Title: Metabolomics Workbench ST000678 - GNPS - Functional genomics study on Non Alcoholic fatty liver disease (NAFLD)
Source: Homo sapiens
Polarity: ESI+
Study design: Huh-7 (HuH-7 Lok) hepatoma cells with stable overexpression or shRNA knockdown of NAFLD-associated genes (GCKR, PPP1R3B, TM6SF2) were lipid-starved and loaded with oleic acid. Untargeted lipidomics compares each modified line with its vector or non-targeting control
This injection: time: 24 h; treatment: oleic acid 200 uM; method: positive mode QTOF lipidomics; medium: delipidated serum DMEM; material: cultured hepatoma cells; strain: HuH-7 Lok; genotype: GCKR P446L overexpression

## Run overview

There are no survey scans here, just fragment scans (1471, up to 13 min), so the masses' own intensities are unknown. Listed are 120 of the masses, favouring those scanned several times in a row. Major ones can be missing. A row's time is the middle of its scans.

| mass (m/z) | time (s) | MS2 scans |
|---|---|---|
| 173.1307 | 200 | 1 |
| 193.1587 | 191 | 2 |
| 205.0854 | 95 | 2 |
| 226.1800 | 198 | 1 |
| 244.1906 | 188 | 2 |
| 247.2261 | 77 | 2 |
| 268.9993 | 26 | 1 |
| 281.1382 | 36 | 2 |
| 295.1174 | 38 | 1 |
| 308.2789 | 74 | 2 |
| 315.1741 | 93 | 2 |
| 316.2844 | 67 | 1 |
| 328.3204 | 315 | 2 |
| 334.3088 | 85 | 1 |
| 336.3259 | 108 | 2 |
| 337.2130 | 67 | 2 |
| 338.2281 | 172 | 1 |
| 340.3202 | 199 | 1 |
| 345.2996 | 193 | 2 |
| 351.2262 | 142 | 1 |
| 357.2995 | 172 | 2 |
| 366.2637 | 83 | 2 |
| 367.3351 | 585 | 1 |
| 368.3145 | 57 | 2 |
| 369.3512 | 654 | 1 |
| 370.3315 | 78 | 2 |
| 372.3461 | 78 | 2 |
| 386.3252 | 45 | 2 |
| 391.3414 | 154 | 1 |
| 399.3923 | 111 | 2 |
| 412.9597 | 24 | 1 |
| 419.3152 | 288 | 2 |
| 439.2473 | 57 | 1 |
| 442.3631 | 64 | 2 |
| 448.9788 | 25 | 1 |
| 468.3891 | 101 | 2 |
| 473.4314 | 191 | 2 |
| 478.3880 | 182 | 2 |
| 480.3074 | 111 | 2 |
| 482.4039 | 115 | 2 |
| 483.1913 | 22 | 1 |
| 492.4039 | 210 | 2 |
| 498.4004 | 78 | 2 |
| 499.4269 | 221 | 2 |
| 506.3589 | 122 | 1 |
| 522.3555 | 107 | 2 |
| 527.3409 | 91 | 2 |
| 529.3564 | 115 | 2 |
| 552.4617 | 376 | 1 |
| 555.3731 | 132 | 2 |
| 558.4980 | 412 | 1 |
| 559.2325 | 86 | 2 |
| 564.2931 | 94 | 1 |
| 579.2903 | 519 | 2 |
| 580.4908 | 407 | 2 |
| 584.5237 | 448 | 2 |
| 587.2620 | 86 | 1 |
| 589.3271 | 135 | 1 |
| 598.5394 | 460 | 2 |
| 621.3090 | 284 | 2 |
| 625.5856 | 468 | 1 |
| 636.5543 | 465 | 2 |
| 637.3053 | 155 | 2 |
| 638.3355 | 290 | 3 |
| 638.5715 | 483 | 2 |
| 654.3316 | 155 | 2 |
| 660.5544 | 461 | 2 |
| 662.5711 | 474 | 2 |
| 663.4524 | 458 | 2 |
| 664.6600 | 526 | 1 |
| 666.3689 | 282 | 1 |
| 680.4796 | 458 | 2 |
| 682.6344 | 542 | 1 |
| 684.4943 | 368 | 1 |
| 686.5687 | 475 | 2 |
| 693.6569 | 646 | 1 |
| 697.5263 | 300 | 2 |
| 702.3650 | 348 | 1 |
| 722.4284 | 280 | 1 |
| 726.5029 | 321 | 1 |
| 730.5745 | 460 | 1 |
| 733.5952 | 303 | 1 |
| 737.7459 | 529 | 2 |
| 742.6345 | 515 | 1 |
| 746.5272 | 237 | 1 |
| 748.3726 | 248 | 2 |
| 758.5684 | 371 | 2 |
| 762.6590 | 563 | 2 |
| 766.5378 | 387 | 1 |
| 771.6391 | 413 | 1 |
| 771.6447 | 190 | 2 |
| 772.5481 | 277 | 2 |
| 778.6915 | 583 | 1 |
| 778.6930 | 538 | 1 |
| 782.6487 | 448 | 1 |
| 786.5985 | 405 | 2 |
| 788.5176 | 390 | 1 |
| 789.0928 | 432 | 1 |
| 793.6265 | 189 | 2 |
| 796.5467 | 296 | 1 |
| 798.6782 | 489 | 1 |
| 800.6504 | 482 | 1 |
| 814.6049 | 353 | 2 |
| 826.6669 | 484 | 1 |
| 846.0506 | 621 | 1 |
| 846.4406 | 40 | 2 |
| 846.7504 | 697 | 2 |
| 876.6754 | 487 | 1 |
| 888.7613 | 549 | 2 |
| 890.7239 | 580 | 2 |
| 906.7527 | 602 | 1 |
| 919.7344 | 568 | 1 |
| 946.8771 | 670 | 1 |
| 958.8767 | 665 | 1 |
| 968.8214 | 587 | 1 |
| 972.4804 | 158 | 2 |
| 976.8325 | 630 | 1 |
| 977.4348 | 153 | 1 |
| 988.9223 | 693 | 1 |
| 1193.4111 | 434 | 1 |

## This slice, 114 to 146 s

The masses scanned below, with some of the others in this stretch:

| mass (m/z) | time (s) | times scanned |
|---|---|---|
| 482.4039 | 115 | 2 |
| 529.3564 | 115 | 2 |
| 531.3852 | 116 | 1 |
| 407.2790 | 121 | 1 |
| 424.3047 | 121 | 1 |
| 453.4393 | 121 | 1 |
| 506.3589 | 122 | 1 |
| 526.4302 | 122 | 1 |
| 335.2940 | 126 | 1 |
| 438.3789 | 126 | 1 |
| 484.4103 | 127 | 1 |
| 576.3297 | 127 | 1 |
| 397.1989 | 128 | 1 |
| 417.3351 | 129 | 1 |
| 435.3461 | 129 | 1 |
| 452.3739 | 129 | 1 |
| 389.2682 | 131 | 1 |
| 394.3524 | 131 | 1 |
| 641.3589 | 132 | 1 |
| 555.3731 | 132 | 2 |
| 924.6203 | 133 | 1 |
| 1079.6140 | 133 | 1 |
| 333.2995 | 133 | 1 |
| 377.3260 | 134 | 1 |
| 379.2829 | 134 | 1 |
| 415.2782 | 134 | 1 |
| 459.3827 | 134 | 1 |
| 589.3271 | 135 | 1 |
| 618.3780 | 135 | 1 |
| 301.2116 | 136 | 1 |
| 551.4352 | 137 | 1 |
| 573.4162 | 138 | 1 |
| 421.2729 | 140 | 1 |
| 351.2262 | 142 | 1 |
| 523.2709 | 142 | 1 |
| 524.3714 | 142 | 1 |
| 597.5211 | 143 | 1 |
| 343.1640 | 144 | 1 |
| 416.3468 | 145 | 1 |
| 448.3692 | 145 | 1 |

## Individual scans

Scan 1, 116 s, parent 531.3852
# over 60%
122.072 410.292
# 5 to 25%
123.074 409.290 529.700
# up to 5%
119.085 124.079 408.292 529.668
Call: Ion formula C27H56NaO8+; adduct and structure open. Another ion of the same compound would help confirm this.

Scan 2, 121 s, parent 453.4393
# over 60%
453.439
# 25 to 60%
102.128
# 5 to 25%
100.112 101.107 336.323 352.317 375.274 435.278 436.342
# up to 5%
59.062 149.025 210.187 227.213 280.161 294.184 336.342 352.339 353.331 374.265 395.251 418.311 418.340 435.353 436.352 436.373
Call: By mass alone: 102.128 C6H16N+, 101.107 C5H13N2+, 100.112 C6H14N+. Formula candidates: C28H57N2O2+ 0.11. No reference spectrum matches.

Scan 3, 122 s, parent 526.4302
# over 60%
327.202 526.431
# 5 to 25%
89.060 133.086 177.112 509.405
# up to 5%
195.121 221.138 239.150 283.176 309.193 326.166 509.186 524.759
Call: Ion C27H60NO8+, likely [M+NH4]+ of C27H56O8; structure open. Likely class: Organooxygen compounds.
Peak assignments: 526.431 precursor; 509.405 C27H57O8+ loss of NH3; 327.202 C14H31O8+ loss of C13H29N; 283.176 C12H27O7+

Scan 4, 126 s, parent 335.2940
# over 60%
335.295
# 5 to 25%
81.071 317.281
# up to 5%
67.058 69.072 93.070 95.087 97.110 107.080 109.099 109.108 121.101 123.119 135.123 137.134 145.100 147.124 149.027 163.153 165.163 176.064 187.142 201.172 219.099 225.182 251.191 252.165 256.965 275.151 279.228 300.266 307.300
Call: Best ion formula, uncertain: C22H39O2+. This scan alone may not settle the call.

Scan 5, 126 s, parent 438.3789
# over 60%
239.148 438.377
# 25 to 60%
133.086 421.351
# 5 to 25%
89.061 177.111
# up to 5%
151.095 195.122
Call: Ion C23H52NO6+, likely [M+NH4]+ of C23H48O6; structure open. Likely class: Organooxygen compounds.
Structure candidates for C23H48O6 [M+NH4]+, most likely first: 2-[2-[2-[2-(2-tridecoxyethoxy)ethoxy]ethoxy]ethoxy]ethanol, CCCCCCCCCCCCCOCCOCCOCCOCCOCCO, p=20%; CCCCCCCCCCCC(C)OCCOCCOCCOCCOCCO (in silico), p=8%; CC(C)CC(C)CCCC(C)CCOCCOCCOCCOCCOCCO, p=3%; none of these, p=69%
Peak assignments: 438.377 precursor; 421.351 C23H49O6+ loss of NH3; 239.148 C10H23O6+ loss of C13H29N

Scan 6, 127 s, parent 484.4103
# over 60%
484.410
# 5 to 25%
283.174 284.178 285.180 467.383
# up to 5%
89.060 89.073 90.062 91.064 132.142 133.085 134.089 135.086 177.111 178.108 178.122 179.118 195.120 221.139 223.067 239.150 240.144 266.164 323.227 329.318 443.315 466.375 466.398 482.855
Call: Mass differences fit NH3 to 467.383. By mass alone: 89.060 C4H9O2+. Formula: undetermined. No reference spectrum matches.

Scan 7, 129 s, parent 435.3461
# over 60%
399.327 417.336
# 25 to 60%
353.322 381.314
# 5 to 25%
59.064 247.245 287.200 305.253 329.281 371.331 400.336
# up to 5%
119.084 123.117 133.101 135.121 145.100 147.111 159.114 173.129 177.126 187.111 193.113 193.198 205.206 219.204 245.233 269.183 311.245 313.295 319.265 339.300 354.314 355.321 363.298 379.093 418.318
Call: Ion C27H47O4+, likely [M+H]+ of C27H46O4; structure open.
Structure candidates for C27H46O4 [M+H]+, most likely first: CC(C)CCCC(C)C1CCC2C(CC(=O)O)C(C3(C)CCC(O)CC3=O)CCC12C, p=24%; CC(C)CCCC(C)C1CCC2C3CC(=O)OC(C)(CCCCC(=O)O)C3CCC12C, p=13%; CC(C)CCCC(C)C1CCC2C3CC(O)C4(O)CC(O)CC(=O)C4(C)C3CCC12C, p=4%; CC(C)CCCC(C)C1CCC2C3C(O)C(=O)C4CC(O)CCC4(C)C3(O)CCC12C, p=3%; CC(C)CCCC(C)C1CCC2C3C(=O)C(O)C4(O)CC(O)CCC4(C)C3CCC12C, p=3%; none of these, p=53%
Peak assignments: 417.336 C27H45O3+ loss of H2O; 399.327 C27H43O2+ loss of 2 H2O; 381.314 C27H41O+ loss of 3 H2O; 371.331 C26H43O+ loss of CH2O2 + H2O; 187.111 C13H15O+; 145.100 C11H13+

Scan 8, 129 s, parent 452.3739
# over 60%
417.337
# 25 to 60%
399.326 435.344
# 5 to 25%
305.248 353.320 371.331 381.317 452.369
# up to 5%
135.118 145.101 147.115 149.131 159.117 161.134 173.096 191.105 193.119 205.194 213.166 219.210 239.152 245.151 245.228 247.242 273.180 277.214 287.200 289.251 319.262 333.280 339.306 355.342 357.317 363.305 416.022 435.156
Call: Comes out with scan 7, and the two masses fit one molecule, C27H46O4, as [M+H]+ there and [M+NH4]+ here. So this ion is probably C27H50NO4+.
Structure candidates for C27H46O4 [M+NH4]+, most likely first: CC(C)CCCC(C)C1CCC2C(CC(=O)O)C(C3(C)CCC(O)CC3=O)CCC12C, p=20%; CC(C)CCCC(C)C1CCC2C3OC(=O)CC4C(O)C(O)CCC4(C)C3CCC12C, p=15%; CC(C)CCCC(C)C1CCC2C3CC(=O)OC(C)(CCCCC(=O)O)C3CCC12C, p=8%; CC(C)CCCC(C)C1CCC2C3CC(=O)C4(O)CC(O)C(O)CC4(C)C3CCC12C, p=4%; none of these, p=53%
Peak assignments: 452.369 precursor; 435.344 C27H47O4+ loss of NH3; 417.337 C27H45O3+ loss of H2O + NH3; 399.326 C27H43O2+ loss of 2 H2O + NH3; 381.317 C27H41O+; 371.331 C26H43O+; 353.320 C26H41+; 305.248 C20H33O2+ loss of C7H17NO2; 247.242 C18H31+

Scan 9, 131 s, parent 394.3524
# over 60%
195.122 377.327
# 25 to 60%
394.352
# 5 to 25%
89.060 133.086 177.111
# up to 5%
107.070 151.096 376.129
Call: Ion C21H48NO5+, likely [M+NH4]+ of C21H44O5; structure open. Likely class: Organooxygen compounds.
Structure candidates for C21H44O5 [M+NH4]+, most likely first: 2-[2-[2-(2-tridecoxyethoxy)ethoxy]ethoxy]ethanol, CCCCCCCCCCCCCOCCOCCOCCOCCO, p=26%; 2-[2-[2-[2-(11-methyldodecoxy)ethoxy]ethoxy]ethoxy]ethanol, CC(C)CCCCCCCCCCOCCOCCOCCOCCO, p=3%; none of these, p=71%
Peak assignments: 394.352 precursor; 377.327 C21H45O5+ loss of NH3; 195.122 C8H19O5+ loss of C13H29N; 151.096 C6H15O4+

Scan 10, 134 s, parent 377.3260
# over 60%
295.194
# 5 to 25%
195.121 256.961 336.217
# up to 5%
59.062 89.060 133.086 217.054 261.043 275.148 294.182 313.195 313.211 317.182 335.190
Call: Appears at about the same time as scan 9, and the two masses fit one molecule, C21H44O5, as [M+NH4]+ there and [M+H]+ here. The ion is then C21H45O5+.

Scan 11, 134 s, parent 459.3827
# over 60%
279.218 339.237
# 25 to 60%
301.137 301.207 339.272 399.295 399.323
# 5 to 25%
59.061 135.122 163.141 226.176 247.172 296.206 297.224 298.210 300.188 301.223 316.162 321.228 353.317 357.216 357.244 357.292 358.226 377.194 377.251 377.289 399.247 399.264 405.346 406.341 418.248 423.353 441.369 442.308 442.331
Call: Best ion formula, uncertain: C30H51O3+.

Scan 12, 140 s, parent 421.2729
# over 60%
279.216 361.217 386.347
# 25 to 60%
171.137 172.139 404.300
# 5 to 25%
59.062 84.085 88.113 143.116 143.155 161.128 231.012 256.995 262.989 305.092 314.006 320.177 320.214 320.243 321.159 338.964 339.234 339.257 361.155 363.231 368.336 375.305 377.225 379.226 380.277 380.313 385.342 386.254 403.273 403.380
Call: Mass differences fit C3H6 to 379.226. By mass alone: 143.155 C8H19N2+, 88.113 C5H14N+. Formula: undetermined. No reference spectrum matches.

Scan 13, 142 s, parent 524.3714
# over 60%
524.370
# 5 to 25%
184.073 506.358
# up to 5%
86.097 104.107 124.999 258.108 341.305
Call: Level 3: LPC 18:0 | C26H54NO7P | [M+H]+.
Peak assignments: 524.370 precursor; 506.358 C26H53NO6P+ loss of H2O; 341.305 C21H41O3+ loss of C5H14NO4P; 184.073 C5H15NO4P+; 124.999 C2H6O4P+; 104.107 C5H14NO+

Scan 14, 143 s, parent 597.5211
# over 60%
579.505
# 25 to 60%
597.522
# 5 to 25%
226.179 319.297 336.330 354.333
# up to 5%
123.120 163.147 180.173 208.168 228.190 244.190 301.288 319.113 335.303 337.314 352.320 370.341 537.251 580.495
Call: Best ion formula, uncertain: C35H69N2O5+.
Peak assignments: 597.522 precursor; 579.505 C35H67N2O4+ loss of H2O; 319.297 C22H39O+; 244.190 C13H26NO3+; 226.179 C13H24NO2+

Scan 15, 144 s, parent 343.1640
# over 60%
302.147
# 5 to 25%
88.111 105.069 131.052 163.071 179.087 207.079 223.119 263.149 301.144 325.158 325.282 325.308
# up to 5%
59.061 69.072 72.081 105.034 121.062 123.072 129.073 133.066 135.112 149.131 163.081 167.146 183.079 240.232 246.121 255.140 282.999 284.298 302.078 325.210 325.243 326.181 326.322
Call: By mass alone: 105.069 C8H9+, 88.111 C5H14N+. Formula: undetermined. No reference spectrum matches.

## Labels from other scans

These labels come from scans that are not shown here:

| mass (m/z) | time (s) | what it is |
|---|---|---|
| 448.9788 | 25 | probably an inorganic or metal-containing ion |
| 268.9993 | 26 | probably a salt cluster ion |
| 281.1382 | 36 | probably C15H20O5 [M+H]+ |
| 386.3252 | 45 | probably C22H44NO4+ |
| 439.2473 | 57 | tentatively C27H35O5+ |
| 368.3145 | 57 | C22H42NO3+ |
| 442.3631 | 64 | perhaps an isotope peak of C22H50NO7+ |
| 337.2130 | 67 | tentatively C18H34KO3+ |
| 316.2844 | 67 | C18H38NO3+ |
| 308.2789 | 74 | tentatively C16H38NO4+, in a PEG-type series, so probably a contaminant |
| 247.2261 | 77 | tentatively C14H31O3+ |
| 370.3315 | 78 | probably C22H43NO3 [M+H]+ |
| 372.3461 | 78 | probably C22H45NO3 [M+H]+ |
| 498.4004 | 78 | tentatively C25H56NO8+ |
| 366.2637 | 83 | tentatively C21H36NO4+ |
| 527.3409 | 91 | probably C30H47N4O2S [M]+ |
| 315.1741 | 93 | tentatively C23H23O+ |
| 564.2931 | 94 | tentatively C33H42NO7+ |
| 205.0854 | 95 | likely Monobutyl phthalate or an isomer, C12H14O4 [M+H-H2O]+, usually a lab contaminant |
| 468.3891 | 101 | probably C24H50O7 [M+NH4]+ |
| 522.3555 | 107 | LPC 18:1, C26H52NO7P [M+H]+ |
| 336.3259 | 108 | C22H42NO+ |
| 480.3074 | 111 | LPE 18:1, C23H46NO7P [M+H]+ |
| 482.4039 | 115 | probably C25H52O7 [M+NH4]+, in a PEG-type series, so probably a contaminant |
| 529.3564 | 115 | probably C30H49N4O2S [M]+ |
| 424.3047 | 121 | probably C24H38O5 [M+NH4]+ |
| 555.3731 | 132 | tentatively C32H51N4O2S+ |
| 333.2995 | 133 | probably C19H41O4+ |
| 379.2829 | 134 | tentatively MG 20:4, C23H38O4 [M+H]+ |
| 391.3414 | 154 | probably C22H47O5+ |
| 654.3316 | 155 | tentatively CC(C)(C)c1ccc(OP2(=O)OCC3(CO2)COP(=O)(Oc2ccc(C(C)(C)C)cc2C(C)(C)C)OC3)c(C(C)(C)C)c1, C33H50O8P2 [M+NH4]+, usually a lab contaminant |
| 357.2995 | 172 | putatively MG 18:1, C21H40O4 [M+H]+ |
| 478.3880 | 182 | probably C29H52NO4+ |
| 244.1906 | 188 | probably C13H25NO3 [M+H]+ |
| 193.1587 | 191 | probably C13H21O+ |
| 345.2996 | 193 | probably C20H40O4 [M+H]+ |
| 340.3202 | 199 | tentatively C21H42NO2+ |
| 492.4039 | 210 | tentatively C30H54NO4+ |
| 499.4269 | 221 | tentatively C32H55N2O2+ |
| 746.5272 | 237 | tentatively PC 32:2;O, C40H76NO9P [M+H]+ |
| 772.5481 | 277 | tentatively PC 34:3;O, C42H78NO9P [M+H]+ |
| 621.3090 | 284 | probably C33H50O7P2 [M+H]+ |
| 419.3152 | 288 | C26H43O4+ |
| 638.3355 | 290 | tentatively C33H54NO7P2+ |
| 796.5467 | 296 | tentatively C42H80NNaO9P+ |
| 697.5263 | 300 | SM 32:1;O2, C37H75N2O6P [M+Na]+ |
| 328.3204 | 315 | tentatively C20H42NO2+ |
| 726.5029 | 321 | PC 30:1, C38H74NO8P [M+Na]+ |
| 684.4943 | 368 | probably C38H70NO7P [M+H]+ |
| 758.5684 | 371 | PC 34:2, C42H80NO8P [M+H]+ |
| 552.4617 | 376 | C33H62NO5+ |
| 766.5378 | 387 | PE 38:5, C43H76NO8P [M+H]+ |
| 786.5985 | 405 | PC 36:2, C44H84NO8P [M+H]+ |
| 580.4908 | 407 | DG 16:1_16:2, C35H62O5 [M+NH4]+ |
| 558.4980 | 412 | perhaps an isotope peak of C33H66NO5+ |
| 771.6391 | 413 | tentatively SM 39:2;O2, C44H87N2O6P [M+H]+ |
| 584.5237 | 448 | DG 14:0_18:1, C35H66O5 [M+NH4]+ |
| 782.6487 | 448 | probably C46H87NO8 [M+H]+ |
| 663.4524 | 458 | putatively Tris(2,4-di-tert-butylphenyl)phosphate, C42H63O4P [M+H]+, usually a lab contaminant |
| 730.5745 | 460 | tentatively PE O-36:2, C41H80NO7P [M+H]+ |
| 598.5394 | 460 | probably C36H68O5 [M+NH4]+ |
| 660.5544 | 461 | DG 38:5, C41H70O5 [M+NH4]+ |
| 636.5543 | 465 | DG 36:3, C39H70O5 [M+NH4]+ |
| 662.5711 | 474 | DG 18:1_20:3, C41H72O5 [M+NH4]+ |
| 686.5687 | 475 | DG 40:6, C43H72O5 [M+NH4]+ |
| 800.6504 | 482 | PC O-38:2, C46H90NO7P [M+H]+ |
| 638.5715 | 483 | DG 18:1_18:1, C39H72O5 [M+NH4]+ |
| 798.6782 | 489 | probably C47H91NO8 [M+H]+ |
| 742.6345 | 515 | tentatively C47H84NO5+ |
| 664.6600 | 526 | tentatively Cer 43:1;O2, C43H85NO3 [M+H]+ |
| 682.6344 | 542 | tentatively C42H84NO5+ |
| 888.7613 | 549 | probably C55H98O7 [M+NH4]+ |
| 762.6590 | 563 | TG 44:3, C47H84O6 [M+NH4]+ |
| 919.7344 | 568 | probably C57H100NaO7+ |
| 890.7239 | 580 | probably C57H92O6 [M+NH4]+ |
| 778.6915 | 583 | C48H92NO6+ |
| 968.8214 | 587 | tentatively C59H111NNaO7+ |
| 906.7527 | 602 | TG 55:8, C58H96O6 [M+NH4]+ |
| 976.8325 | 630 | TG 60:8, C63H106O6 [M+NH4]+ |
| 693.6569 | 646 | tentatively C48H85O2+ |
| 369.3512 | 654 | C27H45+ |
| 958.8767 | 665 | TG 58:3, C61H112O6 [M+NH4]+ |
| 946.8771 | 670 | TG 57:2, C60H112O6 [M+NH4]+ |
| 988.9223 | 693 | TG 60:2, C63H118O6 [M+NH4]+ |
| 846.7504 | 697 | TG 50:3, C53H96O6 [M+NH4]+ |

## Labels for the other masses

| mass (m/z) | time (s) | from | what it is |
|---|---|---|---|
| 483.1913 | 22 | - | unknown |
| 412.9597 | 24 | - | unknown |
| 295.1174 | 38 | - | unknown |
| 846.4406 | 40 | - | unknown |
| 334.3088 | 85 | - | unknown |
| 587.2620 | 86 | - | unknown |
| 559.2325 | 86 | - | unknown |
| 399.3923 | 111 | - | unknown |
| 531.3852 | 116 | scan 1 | probably C27H56NaO8+ |
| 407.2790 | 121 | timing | probably [M+H]+ of the molecule that gives 424.3047 (C24H38O5) |
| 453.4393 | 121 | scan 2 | unknown |
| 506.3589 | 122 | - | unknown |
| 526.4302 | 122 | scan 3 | probably C27H56O8 [M+NH4]+, in a PEG-type series, so probably a contaminant |
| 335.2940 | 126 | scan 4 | tentatively C22H39O2+ |
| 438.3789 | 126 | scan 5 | probably C23H48O6 [M+NH4]+, in a PEG-type series, so probably a contaminant |
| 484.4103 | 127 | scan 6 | unknown |
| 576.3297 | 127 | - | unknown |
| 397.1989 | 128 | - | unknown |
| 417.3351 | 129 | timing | probably [M+H-H2O]+ of the molecule that gives 435.3461 (C27H46O4) |
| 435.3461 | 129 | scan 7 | probably C27H46O4 [M+H]+ |
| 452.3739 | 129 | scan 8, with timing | probably [M+NH4]+ of the molecule that gives 435.3461 (C27H46O4) |
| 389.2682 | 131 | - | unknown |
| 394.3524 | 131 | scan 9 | probably C21H44O5 [M+NH4]+, in a PEG-type series, so probably a contaminant |
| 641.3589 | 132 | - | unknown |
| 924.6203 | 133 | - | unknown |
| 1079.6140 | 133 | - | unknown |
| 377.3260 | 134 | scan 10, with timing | probably [M+H]+ of the molecule that gives 394.3524 (C21H44O5), in a PEG-type series, so probably a contaminant |
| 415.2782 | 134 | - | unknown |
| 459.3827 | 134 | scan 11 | tentatively C30H51O3+ |
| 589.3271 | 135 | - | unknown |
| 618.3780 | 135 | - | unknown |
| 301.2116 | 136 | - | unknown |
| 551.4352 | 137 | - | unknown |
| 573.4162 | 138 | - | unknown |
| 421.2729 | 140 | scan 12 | unknown |
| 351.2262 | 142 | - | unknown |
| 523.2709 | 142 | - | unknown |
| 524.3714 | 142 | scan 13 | LPC 18:0, C26H54NO7P [M+H]+ |
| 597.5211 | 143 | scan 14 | tentatively C35H69N2O5+ |
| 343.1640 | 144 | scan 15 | unknown |
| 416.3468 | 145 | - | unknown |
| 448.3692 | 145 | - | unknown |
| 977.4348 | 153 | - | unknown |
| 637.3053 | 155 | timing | probably [M+H]+ of the molecule that gives 654.3316 (C33H50O8P2), usually a lab contaminant |
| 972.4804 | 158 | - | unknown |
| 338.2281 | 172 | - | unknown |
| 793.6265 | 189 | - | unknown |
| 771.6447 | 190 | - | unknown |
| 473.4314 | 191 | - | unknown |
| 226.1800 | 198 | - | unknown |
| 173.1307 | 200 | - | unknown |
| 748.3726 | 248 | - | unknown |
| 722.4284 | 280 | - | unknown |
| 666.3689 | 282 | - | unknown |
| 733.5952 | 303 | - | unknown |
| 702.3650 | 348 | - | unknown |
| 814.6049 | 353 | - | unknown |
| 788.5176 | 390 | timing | probably [M+Na]+ of the molecule that gives 766.5378 (PE 38:5) |
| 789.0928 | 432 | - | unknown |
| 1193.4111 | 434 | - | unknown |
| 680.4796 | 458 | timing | probably [M+NH4]+ of the molecule that gives 663.4524 (putatively Tris(2,4-di-tert-butylphenyl)phosphate), usually a lab contaminant |
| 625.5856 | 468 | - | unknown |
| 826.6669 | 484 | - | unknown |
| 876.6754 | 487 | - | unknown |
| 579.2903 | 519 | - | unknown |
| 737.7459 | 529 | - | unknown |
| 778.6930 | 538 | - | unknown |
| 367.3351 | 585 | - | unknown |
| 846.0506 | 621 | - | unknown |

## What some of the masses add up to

- At 121 s, 2 masses probably come from one molecule, C24H38O5: 424.3047 [M+NH4]+ and 407.2790 [M+H]+.
- At 129 s, 3 masses probably come from one molecule, C27H46O4: 435.3461 [M+H]+, 452.3739 [M+NH4]+ and 417.3351 [M+H-H2O]+.
- At 131 s, 2 masses probably come from one molecule, C21H44O5, in a PEG-type series, so probably a contaminant: 394.3524 [M+NH4]+ and 377.3260 [M+H]+.
- At 155 s, 2 masses probably come from one molecule, tentatively CC(C)(C)c1ccc(OP2(=O)OCC3(CO2)COP(=O)(Oc2ccc(C(C)(C)C)cc2C(C)(C)C)OC3)c(C(C)(C)C)c1 (C33H50O8P2), usually a lab contaminant: 654.3316 [M+NH4]+ and 637.3053 [M+H]+.
- At 387 s, 2 masses probably come from one molecule, PE 38:5 (C43H76NO8P): 766.5378 [M+H]+ and 788.5176 [M+Na]+.
- At 458 s, 2 masses probably come from one molecule, putatively Tris(2,4-di-tert-butylphenyl)phosphate (C42H63O4P), usually a lab contaminant: 663.4524 [M+H]+ and 680.4796 [M+NH4]+.